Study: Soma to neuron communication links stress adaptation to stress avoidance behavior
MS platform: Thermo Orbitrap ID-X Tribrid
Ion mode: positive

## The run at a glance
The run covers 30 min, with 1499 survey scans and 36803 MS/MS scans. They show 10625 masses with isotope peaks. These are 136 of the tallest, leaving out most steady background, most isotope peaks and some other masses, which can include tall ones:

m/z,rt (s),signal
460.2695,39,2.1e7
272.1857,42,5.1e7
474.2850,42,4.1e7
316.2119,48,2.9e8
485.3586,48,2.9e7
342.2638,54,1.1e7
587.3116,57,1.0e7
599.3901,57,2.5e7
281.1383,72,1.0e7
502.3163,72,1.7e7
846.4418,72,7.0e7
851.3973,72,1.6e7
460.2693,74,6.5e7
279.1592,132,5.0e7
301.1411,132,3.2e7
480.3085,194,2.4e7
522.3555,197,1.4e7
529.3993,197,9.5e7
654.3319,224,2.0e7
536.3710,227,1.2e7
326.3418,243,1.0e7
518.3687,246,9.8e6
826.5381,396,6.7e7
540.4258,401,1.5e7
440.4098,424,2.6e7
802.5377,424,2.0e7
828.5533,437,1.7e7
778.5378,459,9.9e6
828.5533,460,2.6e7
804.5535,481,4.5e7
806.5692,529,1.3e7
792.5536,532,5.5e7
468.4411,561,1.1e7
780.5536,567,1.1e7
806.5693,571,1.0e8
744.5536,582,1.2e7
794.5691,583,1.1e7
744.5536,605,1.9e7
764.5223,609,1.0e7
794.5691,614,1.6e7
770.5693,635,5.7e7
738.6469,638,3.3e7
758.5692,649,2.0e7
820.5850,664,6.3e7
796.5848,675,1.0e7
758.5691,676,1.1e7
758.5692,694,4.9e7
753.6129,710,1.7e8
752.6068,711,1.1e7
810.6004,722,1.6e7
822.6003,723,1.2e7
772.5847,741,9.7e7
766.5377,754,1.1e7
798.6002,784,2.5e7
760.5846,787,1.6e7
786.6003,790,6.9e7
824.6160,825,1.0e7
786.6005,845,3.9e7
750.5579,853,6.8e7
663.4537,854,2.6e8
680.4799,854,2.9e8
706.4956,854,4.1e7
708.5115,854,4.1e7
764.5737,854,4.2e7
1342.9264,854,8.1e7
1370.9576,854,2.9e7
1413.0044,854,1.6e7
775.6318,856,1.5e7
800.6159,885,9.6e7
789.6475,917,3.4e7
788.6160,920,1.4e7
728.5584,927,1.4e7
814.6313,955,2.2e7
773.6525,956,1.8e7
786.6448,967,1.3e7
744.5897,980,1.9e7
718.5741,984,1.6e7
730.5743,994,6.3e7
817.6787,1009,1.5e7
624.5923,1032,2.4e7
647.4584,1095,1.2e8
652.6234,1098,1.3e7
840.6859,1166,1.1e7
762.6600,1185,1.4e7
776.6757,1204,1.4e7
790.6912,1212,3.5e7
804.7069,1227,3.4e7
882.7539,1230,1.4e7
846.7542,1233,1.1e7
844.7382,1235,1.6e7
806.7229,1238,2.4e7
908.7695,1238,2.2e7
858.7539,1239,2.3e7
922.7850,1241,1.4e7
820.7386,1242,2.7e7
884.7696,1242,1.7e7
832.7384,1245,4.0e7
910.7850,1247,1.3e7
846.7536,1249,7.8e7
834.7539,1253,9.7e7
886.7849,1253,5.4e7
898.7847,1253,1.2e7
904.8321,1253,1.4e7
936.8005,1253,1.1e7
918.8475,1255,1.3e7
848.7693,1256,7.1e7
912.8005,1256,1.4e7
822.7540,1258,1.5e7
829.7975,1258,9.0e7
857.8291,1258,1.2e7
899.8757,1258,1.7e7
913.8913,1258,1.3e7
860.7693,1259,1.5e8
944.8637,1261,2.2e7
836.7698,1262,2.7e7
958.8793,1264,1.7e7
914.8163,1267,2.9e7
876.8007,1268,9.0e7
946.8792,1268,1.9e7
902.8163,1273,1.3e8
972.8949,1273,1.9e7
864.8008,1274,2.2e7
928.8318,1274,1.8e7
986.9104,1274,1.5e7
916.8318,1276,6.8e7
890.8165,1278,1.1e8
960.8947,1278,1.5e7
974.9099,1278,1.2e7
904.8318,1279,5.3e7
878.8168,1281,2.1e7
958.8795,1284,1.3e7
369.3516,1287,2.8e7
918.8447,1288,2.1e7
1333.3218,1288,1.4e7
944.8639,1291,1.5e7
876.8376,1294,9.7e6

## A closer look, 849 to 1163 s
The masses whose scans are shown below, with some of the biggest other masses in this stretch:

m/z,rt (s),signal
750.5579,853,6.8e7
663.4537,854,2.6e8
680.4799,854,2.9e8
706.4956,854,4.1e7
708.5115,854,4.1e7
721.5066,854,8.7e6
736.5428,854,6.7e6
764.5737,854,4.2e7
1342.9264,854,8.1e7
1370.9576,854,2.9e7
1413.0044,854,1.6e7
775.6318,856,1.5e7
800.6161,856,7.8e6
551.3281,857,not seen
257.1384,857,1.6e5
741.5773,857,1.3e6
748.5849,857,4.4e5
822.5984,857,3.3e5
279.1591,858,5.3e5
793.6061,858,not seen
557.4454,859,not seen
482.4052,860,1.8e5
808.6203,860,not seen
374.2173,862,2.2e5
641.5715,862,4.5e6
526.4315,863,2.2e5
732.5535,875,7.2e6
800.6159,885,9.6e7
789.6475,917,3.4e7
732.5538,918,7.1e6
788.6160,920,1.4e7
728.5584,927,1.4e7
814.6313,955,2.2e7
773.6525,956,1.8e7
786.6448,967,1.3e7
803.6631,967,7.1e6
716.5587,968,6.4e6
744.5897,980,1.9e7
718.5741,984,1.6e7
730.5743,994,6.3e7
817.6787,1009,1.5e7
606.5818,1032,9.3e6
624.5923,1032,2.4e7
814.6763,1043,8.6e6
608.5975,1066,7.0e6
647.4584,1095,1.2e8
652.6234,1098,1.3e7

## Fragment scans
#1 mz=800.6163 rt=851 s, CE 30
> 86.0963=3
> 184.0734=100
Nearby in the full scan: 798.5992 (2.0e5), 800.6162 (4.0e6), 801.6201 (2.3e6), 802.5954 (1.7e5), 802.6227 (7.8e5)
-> C45H87NO8P+; most likely C45H86NO8P as [M+H]+. No structure assigned. Estimated probability 0.98.
Fragment ions:
184.0734 C5H15NO4P+

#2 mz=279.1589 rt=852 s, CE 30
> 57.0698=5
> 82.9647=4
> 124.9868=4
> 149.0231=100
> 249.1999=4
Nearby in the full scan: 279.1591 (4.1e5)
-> C16H23O4+; most likely C16H22O4 as [M+H]+. No structure assigned. Estimated probability 0.90.
Fragment ions:
57.0698 C4H9+
149.0231 C8H5O3+

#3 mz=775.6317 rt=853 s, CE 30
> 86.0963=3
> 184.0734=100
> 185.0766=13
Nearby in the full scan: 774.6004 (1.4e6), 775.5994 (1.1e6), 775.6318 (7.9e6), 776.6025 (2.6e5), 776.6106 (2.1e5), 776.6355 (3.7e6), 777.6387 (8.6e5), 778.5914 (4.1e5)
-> Likely the lipid SM 38:1;O3 (C43H88N2O7P, [M]+). Estimated probability 0.85.
Fragment ions:
184.0734 C5H15NO4P+

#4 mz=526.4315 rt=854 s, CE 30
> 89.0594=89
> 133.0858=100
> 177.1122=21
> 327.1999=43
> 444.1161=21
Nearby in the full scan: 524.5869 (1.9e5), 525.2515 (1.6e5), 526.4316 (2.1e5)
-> C27H60NO8+; most likely C27H56O8 as [M+NH4]+. No structure assigned. Estimated probability 0.71.
Possible structures for C27H56O8 [M+NH4]+ (probability):
CCCCCCCCCCCCCOCCOCCOCCOCCOCCOCCOCCO, p=18%
none of these, p=82%
Fragment ions:
327.1999 C14H31O8+

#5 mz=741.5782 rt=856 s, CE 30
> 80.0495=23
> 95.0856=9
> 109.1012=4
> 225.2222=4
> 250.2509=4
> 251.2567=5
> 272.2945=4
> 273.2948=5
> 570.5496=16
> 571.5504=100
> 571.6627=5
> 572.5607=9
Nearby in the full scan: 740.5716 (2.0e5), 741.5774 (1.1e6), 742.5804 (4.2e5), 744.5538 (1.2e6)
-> By mass alone: 95.0856 C7H11+, 80.0495 C5H6N+. No formula scored well. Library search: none.

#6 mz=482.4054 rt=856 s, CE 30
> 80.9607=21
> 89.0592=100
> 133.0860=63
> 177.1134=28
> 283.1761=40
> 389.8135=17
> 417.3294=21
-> C25H56NO7+; most likely C25H52O7 as [M+NH4]+. No structure assigned. Estimated probability 0.92. Likely class: Organooxygen compounds. A better scan would help confirm this.

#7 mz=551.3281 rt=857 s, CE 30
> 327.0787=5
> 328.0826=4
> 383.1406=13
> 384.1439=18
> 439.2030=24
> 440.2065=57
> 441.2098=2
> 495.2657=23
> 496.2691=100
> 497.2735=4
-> Best ion formula, uncertain: C34H48O4P+. A better scan would help confirm this.

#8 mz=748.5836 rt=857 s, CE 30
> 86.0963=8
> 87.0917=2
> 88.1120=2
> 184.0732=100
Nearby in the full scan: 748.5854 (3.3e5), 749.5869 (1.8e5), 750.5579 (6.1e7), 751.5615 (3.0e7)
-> PC 33:0, C41H82NO8P, [M+H]+; phosphatidylcholine by its class-specific fragments.
Fragment ions:
86.0963 C5H12N+
184.0732 C5H15NO4P+

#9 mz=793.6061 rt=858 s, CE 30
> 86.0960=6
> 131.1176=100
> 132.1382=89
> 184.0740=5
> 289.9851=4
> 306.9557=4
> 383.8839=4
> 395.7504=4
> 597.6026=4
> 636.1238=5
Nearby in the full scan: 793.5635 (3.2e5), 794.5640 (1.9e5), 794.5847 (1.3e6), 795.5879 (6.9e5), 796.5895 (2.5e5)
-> The ion is C42H86N2O9P+. Another ion of the same compound would help confirm this. Estimated probability 0.93.
Fragment ions:
86.0960 C5H12N+
131.1176 C6H15N2O+
132.1382 C7H18NO+
184.0740 C5H15NO4P+

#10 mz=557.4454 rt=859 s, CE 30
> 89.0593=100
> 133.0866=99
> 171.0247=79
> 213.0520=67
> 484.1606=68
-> Best ion formula, uncertain: C28H62NO9+. The selected precursor is its M+1 isotope peak.

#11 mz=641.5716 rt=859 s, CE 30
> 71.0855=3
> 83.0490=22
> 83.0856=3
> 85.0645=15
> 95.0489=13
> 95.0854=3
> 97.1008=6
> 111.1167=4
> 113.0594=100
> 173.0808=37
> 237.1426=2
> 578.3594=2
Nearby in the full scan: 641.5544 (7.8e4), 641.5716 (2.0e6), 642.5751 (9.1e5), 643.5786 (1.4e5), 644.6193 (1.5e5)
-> Best ion formula, uncertain: C39H77O6+. Estimated probability 0.61.
Fragment ions:
83.0490 C5H7O+
85.0645 C5H9O+
95.0489 C6H7O+
97.1008 C7H13+
111.1167 C8H15+
113.0594 C6H9O2+
173.0808 C8H13O4+

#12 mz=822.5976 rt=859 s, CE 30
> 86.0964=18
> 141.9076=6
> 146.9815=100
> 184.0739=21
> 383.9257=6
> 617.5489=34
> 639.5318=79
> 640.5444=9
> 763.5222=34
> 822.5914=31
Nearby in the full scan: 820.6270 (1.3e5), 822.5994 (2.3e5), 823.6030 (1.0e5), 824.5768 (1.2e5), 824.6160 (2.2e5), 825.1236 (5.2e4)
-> Best ion formula, uncertain: C45H86NNaO8P+.
Fragment ions:
86.0964 C5H12N+
146.9815 C2H5NaO4P+
617.5489 C40H73O4+
763.5222 C42H77NaO8P+
822.5914 C45H86NNaO8P+ precursor

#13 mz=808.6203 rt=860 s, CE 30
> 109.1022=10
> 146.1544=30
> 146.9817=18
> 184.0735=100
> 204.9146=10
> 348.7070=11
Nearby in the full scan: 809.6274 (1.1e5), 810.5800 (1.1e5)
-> Best ion formula, uncertain: C47H87NO7P+.
Fragment ions:
146.1544 C8H20NO+
184.0735 C5H15NO4P+

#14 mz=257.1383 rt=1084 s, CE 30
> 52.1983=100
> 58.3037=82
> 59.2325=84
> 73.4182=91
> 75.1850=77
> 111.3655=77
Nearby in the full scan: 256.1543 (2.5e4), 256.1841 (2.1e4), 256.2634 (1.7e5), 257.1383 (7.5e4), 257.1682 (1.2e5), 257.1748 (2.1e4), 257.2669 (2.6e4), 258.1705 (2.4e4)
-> Best ion formula, uncertain: C13H21O5+. Another ion of the same compound would help confirm this. The spectrum may be mixed.

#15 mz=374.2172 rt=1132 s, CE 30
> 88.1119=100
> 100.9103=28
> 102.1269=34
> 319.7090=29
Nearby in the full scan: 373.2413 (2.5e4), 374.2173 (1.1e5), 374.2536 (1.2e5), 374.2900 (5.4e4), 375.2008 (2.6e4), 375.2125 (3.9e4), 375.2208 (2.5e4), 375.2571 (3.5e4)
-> Best ion formula, uncertain: C18H32NO7+. A better scan would help confirm this. Estimated probability 0.85. The spectrum may be mixed.
Fragment ions:
88.1119 C5H14N+
102.1269 C6H16N+

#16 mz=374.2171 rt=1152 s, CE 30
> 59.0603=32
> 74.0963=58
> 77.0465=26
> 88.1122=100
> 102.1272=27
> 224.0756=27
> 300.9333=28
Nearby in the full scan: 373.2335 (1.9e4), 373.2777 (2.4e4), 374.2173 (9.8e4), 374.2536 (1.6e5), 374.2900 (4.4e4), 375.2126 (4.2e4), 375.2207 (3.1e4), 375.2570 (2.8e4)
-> Best ion formula, uncertain: C18H32NO7+. A better scan would help confirm this. Estimated probability 0.73. The spectrum may be mixed.
Fragment ions:
74.0963 C4H12N+
88.1122 C5H14N+
102.1272 C6H16N+
224.0756 C7H14NO7+

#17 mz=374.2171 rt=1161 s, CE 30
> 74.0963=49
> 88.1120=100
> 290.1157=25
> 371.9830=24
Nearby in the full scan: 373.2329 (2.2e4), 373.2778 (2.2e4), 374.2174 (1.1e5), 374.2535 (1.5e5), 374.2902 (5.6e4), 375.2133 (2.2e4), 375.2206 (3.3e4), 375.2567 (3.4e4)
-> Best ion formula, uncertain: C18H32NO7+. A better scan would help confirm this. Estimated probability 0.73. The spectrum may be mixed.
Fragment ions:
74.0963 C4H12N+
88.1120 C5H14N+

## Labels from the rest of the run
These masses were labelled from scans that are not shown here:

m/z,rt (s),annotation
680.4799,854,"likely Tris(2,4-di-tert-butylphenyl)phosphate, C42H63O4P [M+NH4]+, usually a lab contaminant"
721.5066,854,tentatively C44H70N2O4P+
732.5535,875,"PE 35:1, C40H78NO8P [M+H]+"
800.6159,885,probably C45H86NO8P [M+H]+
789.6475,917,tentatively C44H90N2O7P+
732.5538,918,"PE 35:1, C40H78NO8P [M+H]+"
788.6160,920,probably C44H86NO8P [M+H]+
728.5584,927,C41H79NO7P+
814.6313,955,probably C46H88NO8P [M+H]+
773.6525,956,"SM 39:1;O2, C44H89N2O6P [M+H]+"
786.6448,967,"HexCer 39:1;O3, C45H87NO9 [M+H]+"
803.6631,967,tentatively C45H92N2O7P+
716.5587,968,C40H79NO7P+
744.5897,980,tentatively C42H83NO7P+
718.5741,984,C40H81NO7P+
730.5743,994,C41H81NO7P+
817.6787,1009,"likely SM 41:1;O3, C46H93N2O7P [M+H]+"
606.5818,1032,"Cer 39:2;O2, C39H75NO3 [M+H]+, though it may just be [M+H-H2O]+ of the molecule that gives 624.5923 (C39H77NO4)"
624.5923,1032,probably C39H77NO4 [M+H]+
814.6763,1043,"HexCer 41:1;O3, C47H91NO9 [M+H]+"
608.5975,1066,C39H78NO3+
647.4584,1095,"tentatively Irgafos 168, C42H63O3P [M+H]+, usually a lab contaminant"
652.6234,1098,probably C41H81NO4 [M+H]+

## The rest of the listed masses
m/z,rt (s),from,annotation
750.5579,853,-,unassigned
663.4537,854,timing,"probably [M+H]+ of the molecule that gives 680.4799 (likely Tris(2,4-di-tert-butylphenyl)phosphate), usually a lab contaminant"
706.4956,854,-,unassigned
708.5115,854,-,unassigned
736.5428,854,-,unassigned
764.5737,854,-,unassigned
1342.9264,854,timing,"probably [2M+NH4]+ of the molecule that gives 680.4799 (likely Tris(2,4-di-tert-butylphenyl)phosphate), usually a lab contaminant"
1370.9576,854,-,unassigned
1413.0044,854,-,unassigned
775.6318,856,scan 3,"likely SM 38:1;O3, C43H88N2O7P [M]+"
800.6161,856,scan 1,probably C45H86NO8P [M+H]+
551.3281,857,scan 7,"tentatively C34H48O4P+ (not in the survey scan, so doubtful)"
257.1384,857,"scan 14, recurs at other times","tentatively C13H21O5+ (the spectrum may be mixed) (perhaps background, or a peak's tail)"
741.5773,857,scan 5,unassigned
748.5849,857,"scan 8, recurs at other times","PC 33:0, C41H82NO8P [M+H]+ (perhaps background, or a peak's tail)"
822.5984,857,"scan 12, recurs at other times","tentatively C45H86NNaO8P+ (perhaps background, or a peak's tail)"
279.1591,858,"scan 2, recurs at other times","probably C16H22O4 [M+H]+ (perhaps background, or a peak's tail)"
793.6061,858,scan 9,"probably C42H86N2O9P+ (not in the survey scan, so doubtful)"
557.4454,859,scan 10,"perhaps an isotope peak of C28H62NO9+ (not in the survey scan, so doubtful)"
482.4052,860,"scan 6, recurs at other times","probably C25H52O7 [M+NH4]+ (perhaps background, or a peak's tail)"
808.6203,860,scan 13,"tentatively C47H87NO7P+ (not in the survey scan, so doubtful)"
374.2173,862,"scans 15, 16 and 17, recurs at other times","tentatively C18H32NO7+ (the spectrum may be mixed) (perhaps background, or a peak's tail)"
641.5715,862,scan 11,tentatively C39H77O6+
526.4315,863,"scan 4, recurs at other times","probably C27H56O8 [M+NH4]+ (perhaps background, or a peak's tail)"

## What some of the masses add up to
- At 854 s, 3 masses probably come from one molecule, likely Tris(2,4-di-tert-butylphenyl)phosphate (C42H63O4P), usually a lab contaminant: 680.4799 [M+NH4]+, 663.4537 [M+H]+ and 1342.9264 [2M+NH4]+.